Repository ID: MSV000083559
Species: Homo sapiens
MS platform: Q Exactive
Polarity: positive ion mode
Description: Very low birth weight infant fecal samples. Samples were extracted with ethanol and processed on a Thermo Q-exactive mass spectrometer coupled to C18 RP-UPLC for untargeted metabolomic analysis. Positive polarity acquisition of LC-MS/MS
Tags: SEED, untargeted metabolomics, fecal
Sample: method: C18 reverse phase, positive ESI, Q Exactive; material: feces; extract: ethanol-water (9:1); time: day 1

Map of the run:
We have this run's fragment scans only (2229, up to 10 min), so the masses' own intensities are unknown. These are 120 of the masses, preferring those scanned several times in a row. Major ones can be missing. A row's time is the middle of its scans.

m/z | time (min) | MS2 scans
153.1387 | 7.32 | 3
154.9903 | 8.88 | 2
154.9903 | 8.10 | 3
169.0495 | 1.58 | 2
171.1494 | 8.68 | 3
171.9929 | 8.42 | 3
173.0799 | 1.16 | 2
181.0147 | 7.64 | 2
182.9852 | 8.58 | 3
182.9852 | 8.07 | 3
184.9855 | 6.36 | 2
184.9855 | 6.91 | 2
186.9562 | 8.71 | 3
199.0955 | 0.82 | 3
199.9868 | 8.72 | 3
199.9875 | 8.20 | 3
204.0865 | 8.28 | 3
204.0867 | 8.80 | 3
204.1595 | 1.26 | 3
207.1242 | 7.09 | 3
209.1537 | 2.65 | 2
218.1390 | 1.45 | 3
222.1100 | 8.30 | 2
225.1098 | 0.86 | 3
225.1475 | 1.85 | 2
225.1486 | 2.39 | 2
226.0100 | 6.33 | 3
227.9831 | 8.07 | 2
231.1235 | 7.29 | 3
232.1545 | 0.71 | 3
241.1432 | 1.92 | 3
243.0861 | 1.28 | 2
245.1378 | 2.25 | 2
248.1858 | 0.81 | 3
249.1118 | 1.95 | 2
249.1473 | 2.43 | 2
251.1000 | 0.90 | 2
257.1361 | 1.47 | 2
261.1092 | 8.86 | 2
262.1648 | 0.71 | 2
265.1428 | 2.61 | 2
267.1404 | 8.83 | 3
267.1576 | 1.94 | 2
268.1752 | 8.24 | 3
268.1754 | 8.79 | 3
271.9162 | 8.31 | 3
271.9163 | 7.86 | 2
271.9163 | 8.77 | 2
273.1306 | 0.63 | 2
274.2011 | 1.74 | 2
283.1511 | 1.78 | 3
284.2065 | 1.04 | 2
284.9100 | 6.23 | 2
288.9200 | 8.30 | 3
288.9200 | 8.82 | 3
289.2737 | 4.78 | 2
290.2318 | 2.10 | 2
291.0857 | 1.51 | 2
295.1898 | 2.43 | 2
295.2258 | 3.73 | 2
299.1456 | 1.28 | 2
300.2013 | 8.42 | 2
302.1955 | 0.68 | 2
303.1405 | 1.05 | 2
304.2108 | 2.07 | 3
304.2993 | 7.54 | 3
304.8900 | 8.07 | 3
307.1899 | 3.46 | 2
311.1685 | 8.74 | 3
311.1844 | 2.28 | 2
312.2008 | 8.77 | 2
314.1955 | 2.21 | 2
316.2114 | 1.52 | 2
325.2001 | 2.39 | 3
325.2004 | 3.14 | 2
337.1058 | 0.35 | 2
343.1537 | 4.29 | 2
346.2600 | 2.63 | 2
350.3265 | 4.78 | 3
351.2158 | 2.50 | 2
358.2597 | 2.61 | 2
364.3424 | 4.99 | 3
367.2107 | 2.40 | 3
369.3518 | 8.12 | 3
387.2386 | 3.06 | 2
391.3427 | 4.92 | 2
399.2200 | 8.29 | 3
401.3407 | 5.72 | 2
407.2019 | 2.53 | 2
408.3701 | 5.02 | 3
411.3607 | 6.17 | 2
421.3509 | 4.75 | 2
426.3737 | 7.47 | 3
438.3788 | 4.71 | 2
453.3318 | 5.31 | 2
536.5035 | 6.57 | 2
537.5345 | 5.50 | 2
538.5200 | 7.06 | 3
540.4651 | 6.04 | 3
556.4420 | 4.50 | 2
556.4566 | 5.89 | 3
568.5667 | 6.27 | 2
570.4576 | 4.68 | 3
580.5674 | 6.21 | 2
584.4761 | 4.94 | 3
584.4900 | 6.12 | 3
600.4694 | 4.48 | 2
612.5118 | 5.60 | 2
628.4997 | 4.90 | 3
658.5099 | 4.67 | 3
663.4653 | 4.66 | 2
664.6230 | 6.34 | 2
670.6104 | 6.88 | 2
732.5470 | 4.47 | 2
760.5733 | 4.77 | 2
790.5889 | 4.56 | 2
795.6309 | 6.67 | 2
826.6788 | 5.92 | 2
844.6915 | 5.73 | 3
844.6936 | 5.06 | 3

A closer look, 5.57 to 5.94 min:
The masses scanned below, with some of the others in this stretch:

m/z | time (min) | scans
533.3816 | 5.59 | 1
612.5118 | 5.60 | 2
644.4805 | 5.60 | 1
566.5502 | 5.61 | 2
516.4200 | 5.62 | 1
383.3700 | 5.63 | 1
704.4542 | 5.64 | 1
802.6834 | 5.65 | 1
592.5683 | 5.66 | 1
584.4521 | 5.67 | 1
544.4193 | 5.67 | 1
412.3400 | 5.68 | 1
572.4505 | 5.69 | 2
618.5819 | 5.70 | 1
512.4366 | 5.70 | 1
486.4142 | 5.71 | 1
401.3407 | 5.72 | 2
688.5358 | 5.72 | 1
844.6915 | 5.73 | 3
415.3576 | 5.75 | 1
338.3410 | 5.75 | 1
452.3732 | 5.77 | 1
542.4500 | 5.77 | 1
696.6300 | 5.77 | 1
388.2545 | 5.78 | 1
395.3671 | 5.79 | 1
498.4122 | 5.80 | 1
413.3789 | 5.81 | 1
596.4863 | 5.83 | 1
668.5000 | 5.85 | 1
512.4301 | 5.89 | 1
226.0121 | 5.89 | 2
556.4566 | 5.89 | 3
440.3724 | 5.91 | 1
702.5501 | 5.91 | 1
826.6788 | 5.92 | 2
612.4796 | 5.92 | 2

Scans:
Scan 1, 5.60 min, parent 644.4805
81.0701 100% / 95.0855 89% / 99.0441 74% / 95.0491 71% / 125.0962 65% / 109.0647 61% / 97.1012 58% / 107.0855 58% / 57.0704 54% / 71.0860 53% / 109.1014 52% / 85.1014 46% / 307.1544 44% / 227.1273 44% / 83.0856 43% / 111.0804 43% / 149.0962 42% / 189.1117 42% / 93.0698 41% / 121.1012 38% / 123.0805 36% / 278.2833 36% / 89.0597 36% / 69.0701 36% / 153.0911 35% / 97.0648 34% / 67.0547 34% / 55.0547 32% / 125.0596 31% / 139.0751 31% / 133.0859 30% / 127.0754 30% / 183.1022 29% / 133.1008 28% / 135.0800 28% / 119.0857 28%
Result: Small ions: 133.1008 C10H13+, 121.1012 C9H13+, 119.0857 C9H11+, 109.1014 C8H13+, 107.0855 C8H11+, 97.1012 C7H13+, 95.0855 C7H11+, 93.0698 C7H9+, 89.0597 C4H9O2+, 85.1014 C6H13+, 83.0856 C6H11+, 81.0701 C6H9+, 71.0860 C5H11+, 69.0701 C5H9+, 67.0547 C5H7+, 57.0704 C4H9+, 55.0547 C4H7+. Commonly read as 89.0597 (polyethylene glycol unit), though other structures fit.

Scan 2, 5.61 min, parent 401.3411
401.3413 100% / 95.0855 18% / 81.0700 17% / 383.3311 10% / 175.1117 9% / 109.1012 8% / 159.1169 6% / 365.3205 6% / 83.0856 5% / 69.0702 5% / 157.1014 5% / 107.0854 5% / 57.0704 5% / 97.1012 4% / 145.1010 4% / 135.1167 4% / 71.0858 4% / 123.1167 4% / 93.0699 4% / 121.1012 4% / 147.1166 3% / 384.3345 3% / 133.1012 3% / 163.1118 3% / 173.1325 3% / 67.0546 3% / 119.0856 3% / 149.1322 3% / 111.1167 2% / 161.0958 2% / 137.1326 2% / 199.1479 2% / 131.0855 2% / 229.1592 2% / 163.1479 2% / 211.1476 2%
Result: Putatively 7-Oxocholesterol (C27H44O2, [M+H]+): C1CC(C(C)CCCC(C)C)C2(C)CCC3C(C(=O)C=C4CC(O)CCC43C)C12.
Fragment ions: 57.0704 C4H9+; 67.0546 C5H7+; 69.0702 C5H9+; 81.0700 C6H9+; 83.0856 C6H11+; 93.0699 C7H9+; 95.0855 C7H11+; 107.0854 C8H11+; 109.1012 C8H13+; 119.0856 C9H11+; 121.1012 C9H13+; 123.1167 C9H15+; 131.0855 C10H11+; 133.1012 C10H13+; 135.1167 C10H15+; 145.1010 C11H13+; 147.1166 C11H15+; 149.1322 C11H17+; 157.1014 C12H13+; 159.1169 C12H15+; 161.0958 C11H13O+; 163.1118 C11H15O+; 173.1325 C13H17+; 175.1117 C12H15O+; 199.1479 C15H19+; 211.1476 C16H19+; 229.1592 C16H21O+; 365.3205 C27H41+ (loss of 2 H2O); 383.3311 C27H43O+ (loss of H2O); 401.3413 precursor

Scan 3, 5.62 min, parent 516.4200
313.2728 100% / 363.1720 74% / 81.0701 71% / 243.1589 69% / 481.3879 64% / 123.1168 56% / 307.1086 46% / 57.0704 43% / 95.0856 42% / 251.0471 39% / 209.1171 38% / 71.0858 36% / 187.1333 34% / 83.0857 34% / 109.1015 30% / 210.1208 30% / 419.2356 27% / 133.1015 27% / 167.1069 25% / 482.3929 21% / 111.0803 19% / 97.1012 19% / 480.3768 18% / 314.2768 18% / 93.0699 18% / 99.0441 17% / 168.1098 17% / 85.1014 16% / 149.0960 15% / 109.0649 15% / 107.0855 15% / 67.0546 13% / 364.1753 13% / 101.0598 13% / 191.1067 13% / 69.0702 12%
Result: Small ions: 133.1015 C10H13+, 123.1168 C9H15+, 109.1015 C8H13+, 107.0855 C8H11+, 97.1012 C7H13+, 95.0856 C7H11+, 93.0699 C7H9+, 85.1014 C6H13+, 83.0857 C6H11+, 81.0701 C6H9+, 71.0858 C5H11+, 69.0702 C5H9+, 67.0546 C5H7+, 57.0704 C4H9+.

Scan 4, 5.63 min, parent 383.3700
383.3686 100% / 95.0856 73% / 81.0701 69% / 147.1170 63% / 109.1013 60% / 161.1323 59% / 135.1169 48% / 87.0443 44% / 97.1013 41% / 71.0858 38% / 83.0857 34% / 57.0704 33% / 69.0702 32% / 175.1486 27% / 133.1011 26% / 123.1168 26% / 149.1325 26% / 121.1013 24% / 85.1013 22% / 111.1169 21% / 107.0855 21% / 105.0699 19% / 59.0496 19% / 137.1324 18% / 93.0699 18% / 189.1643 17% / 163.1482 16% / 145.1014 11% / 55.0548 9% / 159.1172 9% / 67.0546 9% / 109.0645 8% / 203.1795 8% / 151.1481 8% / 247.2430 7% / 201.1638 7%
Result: The ion is C28H47+. Confidence 1.00. Class: Steroids and steroid derivatives.
Fragment ions: 55.0548 C4H7+; 57.0704 C4H9+; 67.0546 C5H7+; 69.0702 C5H9+; 71.0858 C5H11+; 81.0701 C6H9+; 83.0857 C6H11+; 85.1013 C6H13+; 93.0699 C7H9+; 95.0856 C7H11+; 97.1013 C7H13+; 105.0699 C8H9+; 107.0855 C8H11+; 109.1013 C8H13+; 111.1169 C8H15+; 121.1013 C9H13+; 123.1168 C9H15+; 133.1011 C10H13+; 135.1169 C10H15+; 137.1324 C10H17+; 145.1014 C11H13+; 147.1170 C11H15+; 149.1325 C11H17+; 151.1481 C11H19+; 159.1172 C12H15+; 161.1323 C12H17+; 163.1482 C12H19+; 175.1486 C13H19+; 189.1643 C14H21+; 201.1638 C15H21+; 203.1795 C15H23+; 247.2430 C18H31+; 383.3686 precursor
Chance of each structure: Campesterol, CC(C)C(C)CCC(C)C1CCC2C3CC=C4CC(O)CCC4(C)C3CCC12C as [M+H-H2O]+ 26%; 6alpha-hydroxycampestanol, CC(C)C(C)CCC(C)C1CCC2C3CC(O)C4CC(O)CCC4(C)C3CCC12C as [M+H-2H2O]+ 4%; other 70%

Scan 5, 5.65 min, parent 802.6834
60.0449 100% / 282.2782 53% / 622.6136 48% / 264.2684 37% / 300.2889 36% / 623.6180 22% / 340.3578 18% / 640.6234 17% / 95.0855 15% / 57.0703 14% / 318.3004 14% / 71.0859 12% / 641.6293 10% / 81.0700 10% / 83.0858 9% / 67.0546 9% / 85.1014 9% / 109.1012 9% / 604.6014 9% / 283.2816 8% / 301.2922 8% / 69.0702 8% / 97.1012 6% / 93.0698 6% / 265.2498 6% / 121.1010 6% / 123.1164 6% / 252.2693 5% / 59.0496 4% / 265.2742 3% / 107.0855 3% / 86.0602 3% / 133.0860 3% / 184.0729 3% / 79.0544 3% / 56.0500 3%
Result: Ion C46H92NO9+, likely [M+H]+ of C46H91NO9; structure open. Confidence 0.96.
Fragment ions: 57.0703 C4H9+; 60.0449 C2H6NO+; 67.0546 C5H7+; 69.0702 C5H9+; 71.0859 C5H11+; 81.0700 C6H9+; 83.0858 C6H11+; 85.1014 C6H13+; 93.0698 C7H9+; 95.0855 C7H11+; 97.1012 C7H13+; 109.1012 C8H13+; 121.1010 C9H13+; 123.1164 C9H15+; 252.2693 C17H34N+; 264.2684 C18H34N+; 282.2782 C18H36NO+; 300.2889 C18H38NO2+; 318.3004 C18H40NO3+; 340.3578 C22H46NO+; 604.6014 C40H78NO2+; 622.6136 C40H80NO3+; 640.6234 C40H82NO4+

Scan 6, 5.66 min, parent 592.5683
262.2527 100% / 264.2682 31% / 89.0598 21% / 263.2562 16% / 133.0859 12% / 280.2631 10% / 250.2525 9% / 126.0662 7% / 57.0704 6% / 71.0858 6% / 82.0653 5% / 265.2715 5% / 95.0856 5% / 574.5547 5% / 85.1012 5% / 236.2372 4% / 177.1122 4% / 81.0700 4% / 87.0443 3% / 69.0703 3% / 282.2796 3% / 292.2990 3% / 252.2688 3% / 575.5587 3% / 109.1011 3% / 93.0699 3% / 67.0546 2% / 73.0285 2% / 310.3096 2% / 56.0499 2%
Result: Level 3: Cer 38:2;O2 | C38H73NO3 | [M+H]+.
Fragment ions: 57.0704 C4H9+; 71.0858 C5H11+; 82.0653 C5H8N+; 85.1012 C6H13+; 95.0856 C7H11+; 236.2372 C16H30N+; 250.2525 C17H32N+; 262.2527 C18H32N+; 264.2682 C18H34N+; 280.2631 C18H34NO+; 574.5547 C38H72NO2+ (loss of H2O)

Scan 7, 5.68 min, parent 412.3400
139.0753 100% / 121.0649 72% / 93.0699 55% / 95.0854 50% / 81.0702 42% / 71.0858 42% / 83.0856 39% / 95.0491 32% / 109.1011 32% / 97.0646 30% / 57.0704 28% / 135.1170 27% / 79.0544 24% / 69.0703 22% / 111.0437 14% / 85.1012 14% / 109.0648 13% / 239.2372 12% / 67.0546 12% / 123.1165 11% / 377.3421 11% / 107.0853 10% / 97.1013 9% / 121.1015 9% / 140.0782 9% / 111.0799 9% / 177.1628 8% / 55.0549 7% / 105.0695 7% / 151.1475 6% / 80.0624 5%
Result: Formula candidates: C24H46NO4+ 0.52. Under C24H46NO4+: fragments: 239.2372 C16H31O+, 177.1628 C13H21+, 151.1475 C11H19+, 139.0753 C8H11O2+, 135.1170 C10H15+, 123.1165 C9H15+, 121.1015 C9H13+, 121.0649 C8H9O+, 111.0799 C7H11O+, 111.0437 C6H7O2+, 109.1011 C8H13+, 109.0648 C7H9O+, 107.0853 C8H11+, 105.0695 C8H9+, 97.1013 C7H13+, 97.0646 C6H9O+, 95.0854 C7H11+, 95.0491 C6H7O+, 93.0699 C7H9+, 85.1012 C6H13+, 83.0856 C6H11+, 81.0702 C6H9+, 79.0544 C6H7+, 71.0858 C5H11+, 69.0703 C5H9+, 67.0546 C5H7+, 57.0704 C4H9+, 55.0549 C4H7+.

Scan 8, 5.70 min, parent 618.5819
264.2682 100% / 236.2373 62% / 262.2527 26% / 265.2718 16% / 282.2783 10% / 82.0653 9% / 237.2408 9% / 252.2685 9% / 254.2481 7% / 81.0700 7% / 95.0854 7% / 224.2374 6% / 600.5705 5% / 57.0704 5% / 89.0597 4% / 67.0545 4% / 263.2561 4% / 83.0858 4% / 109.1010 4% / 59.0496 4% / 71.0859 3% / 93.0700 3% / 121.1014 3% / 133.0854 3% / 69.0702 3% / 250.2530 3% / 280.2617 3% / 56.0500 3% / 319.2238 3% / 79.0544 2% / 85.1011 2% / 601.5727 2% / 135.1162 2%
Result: Cer 40:3;O2, C40H75NO3, [M+H]+; ceramide by its class-specific fragments. Only the total of carbons and double bonds is known.
Fragment ions: 57.0704 C4H9+; 67.0545 C5H7+; 81.0700 C6H9+; 82.0653 C5H8N+; 95.0854 C7H11+; 224.2374 C15H30N+; 236.2373 C16H30N+; 252.2685 C17H34N+; 254.2481 C16H32NO+; 262.2527 C18H32N+; 264.2682 C18H34N+; 282.2783 C18H36NO+; 600.5705 C40H74NO2+ (loss of H2O)

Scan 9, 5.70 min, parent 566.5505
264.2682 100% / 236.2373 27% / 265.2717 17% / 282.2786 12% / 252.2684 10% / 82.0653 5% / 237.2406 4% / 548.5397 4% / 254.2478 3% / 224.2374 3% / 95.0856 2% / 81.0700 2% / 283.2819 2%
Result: Lipid: Cer 18:1;O2/18:0 (C36H71NO3, [M+H]+).
Fragment ions: 82.0653 C5H8N+; 236.2373 C16H30N+; 252.2684 C17H34N+; 264.2682 C18H34N+; 282.2786 C18H36NO+; 548.5397 C36H70NO2+ (loss of H2O)

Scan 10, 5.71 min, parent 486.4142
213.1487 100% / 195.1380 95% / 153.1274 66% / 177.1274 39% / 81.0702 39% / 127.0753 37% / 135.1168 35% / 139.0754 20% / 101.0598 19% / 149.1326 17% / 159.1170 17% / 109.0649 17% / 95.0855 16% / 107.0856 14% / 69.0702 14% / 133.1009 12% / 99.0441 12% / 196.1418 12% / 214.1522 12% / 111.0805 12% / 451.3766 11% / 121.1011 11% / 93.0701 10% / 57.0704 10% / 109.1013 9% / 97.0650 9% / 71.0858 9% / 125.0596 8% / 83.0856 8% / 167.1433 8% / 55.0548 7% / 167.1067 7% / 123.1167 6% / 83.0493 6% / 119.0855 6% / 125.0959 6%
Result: Ion C28H56NO5+, likely [M+NH4]+ of C28H52O5; structure open. Confidence 0.91.
Fragment ions: 55.0548 C4H7+; 57.0704 C4H9+; 69.0702 C5H9+; 71.0858 C5H11+; 81.0702 C6H9+; 83.0493 C5H7O+; 83.0856 C6H11+; 93.0701 C7H9+; 95.0855 C7H11+; 97.0650 C6H9O+; 99.0441 C5H7O2+; 101.0598 C5H9O2+; 107.0856 C8H11+; 109.0649 C7H9O+; 109.1013 C8H13+; 111.0805 C7H11O+; 119.0855 C9H11+; 121.1011 C9H13+; 123.1167 C9H15+; 125.0596 C7H9O2+; 125.0959 C8H13O+; 127.0753 C7H11O2+; 133.1009 C10H13+; 135.1168 C10H15+; 139.0754 C8H11O2+; 149.1326 C11H17+; 153.1274 C10H17O+; 159.1170 C12H15+; 167.1067 C10H15O2+; 167.1433 C11H19O+; 177.1274 C12H17O+; 195.1380 C12H19O2+; 213.1487 C12H21O3+; 451.3766 C28H51O4+ (loss of H2O + NH3)

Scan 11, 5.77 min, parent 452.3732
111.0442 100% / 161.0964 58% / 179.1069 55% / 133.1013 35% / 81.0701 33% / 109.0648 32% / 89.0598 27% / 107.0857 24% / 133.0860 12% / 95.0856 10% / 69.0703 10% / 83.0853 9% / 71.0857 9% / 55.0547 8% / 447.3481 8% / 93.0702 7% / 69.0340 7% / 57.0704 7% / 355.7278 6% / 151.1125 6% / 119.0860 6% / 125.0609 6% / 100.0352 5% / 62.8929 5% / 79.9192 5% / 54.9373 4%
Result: Best ion formula, uncertain: C27H50NO4+. Confidence 0.59.
Fragment ions: 55.0547 C4H7+; 57.0704 C4H9+; 69.0340 C4H5O+; 69.0703 C5H9+; 71.0857 C5H11+; 81.0701 C6H9+; 83.0853 C6H11+; 93.0702 C7H9+; 95.0856 C7H11+; 107.0857 C8H11+; 109.0648 C7H9O+; 111.0442 C6H7O2+; 119.0860 C9H11+; 125.0609 C7H9O2+; 133.1013 C10H13+; 151.1125 C10H15O+; 161.0964 C11H13O+; 179.1069 C11H15O2+

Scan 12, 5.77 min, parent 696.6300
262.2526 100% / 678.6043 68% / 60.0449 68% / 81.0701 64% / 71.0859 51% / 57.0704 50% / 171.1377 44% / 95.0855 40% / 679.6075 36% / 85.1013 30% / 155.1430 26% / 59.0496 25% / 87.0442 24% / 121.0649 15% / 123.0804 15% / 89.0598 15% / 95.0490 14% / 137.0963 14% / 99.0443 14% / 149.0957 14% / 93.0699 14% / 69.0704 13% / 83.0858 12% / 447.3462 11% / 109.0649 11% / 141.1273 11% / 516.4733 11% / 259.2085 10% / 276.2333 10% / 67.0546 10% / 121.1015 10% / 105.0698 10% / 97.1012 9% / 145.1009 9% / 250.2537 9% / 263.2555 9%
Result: Mass differences fit NH3 to 679.6075. Small ions: 145.1009 C11H13+, 121.1015 C9H13+, 105.0698 C8H9+, 97.1012 C7H13+, 95.0855 C7H11+, 93.0699 C7H9+, 89.0598 C4H9O2+, 87.0442 C4H7O2+, 85.1013 C6H13+, 83.0858 C6H11+, 81.0701 C6H9+, 71.0859 C5H11+, 69.0704 C5H9+, 67.0546 C5H7+, 60.0449 C2H6NO+, 59.0496 C3H7O+, 57.0704 C4H9+.

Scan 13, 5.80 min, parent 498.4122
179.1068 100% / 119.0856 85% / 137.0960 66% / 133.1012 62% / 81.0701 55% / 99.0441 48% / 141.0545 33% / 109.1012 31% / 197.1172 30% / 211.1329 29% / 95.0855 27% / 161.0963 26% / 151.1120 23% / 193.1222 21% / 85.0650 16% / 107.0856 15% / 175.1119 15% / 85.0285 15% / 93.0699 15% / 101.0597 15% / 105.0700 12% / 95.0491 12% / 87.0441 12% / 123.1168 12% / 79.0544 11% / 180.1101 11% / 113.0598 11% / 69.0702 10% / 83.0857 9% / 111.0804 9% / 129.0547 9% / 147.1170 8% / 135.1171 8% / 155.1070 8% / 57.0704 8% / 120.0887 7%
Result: Best ion formula, uncertain: C29H56NO5+. This ion alone may not settle the call. Confidence 0.68.
Fragment ions: 57.0704 C4H9+; 69.0702 C5H9+; 79.0544 C6H7+; 81.0701 C6H9+; 83.0857 C6H11+; 85.0285 C4H5O2+; 85.0650 C5H9O+; 87.0441 C4H7O2+; 93.0699 C7H9+; 95.0491 C6H7O+; 95.0855 C7H11+; 99.0441 C5H7O2+; 101.0597 C5H9O2+; 105.0700 C8H9+; 107.0856 C8H11+; 109.1012 C8H13+; 111.0804 C7H11O+; 113.0598 C6H9O2+; 119.0856 C9H11+; 123.1168 C9H15+; 129.0547 C6H9O3+; 133.1012 C10H13+; 135.1171 C10H15+; 137.0960 C9H13O+; 141.0545 C7H9O3+; 147.1170 C11H15+; 151.1120 C10H15O+; 155.1070 C9H15O2+; 161.0963 C11H13O+; 175.1119 C12H15O+; 179.1068 C11H15O2+; 193.1222 C12H17O2+; 197.1172 C11H17O3+; 211.1329 C12H19O3+

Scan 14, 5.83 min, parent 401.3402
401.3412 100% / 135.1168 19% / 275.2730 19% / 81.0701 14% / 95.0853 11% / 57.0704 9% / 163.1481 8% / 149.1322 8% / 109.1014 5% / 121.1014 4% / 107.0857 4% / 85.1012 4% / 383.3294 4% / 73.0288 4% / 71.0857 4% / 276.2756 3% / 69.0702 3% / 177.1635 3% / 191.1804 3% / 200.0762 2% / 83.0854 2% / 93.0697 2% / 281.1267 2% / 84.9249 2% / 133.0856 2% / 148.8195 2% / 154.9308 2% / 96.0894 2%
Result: The ion is C27H45O2+. Confidence 1.00.
Fragment ions: 57.0704 C4H9+; 69.0702 C5H9+; 71.0857 C5H11+; 73.0288 C3H5O2+; 81.0701 C6H9+; 83.0854 C6H11+; 85.1012 C6H13+; 93.0697 C7H9+; 95.0853 C7H11+; 107.0857 C8H11+; 109.1014 C8H13+; 121.1014 C9H13+; 135.1168 C10H15+; 149.1322 C11H17+; 163.1481 C12H19+; 177.1635 C13H21+; 191.1804 C14H23+; 275.2730 C20H35+; 383.3294 C27H43O+ (loss of H2O); 401.3412 precursor

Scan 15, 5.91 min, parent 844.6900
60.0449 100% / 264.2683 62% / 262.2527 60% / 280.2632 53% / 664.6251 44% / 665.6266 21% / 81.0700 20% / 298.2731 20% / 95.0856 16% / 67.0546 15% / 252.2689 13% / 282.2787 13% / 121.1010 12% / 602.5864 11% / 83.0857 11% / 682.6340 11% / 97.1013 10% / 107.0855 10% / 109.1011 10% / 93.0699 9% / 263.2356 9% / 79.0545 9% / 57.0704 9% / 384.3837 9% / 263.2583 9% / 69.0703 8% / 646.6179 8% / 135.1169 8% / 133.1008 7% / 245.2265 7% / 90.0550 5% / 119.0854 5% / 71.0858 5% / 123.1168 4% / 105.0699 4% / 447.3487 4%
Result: Probably HexCer 42:1;O4, C48H93NO10, as [M+H]+. Confidence 0.71.
Fragment ions: 57.0704 C4H9+; 60.0449 C2H6NO+; 67.0546 C5H7+; 69.0703 C5H9+; 71.0858 C5H11+; 79.0545 C6H7+; 81.0700 C6H9+; 83.0857 C6H11+; 90.0550 C3H8NO2+; 93.0699 C7H9+; 95.0856 C7H11+; 97.1013 C7H13+; 105.0699 C8H9+; 107.0855 C8H11+; 109.1011 C8H13+; 119.0854 C9H11+; 121.1010 C9H13+; 123.1168 C9H15+; 133.1008 C10H13+; 135.1169 C10H15+; 245.2265 C18H29+; 252.2689 C17H34N+; 262.2527 C18H32N+; 263.2356 C18H31O+; 264.2683 C18H34N+; 280.2632 C18H34NO+; 282.2787 C18H36NO+; 298.2731 C18H36NO2+; 384.3837 C24H50NO2+; 447.3487 C28H47O4+; 602.5864 C40H76NO2+; 646.6179 C42H80NO3+; 664.6251 C42H82NO4+; 682.6340 C42H84NO5+

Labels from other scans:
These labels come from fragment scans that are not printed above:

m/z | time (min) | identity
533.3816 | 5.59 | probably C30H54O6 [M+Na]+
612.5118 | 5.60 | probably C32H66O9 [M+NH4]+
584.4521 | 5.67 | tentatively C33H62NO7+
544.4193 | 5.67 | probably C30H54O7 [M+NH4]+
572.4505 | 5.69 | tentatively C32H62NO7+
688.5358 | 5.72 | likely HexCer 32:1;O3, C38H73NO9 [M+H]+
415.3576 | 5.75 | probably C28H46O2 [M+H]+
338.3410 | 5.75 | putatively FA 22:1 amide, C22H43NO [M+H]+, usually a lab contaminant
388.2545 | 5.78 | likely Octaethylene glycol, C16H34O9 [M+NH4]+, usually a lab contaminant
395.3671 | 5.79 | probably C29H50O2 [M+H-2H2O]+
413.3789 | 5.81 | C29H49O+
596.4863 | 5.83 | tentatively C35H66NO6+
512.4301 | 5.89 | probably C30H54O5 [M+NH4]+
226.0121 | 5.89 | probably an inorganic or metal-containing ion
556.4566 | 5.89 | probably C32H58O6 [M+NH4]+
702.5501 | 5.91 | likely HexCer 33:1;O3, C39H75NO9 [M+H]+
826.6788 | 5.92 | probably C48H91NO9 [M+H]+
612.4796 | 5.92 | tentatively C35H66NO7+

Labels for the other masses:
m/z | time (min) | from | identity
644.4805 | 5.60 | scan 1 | unknown
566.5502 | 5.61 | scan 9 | Cer 18:1;O2/18:0, C36H71NO3 [M+H]+
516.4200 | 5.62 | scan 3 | unknown
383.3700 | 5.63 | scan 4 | C28H47+
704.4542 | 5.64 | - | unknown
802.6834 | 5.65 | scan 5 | probably C46H91NO9 [M+H]+
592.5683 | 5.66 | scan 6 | Cer 38:2;O2, C38H73NO3 [M+H]+
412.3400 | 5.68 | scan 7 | unknown
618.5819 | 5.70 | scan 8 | Cer 40:3;O2, C40H75NO3 [M+H]+
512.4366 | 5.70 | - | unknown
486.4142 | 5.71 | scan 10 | probably C28H52O5 [M+NH4]+
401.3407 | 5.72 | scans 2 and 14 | putatively 7-Oxocholesterol, C27H44O2 [M+H]+
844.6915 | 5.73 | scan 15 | likely HexCer 42:1;O4, C48H93NO10 [M+H]+
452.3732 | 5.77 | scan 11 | tentatively C27H50NO4+
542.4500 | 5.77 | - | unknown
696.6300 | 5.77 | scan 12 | unknown
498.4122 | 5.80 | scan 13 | tentatively C29H56NO5+
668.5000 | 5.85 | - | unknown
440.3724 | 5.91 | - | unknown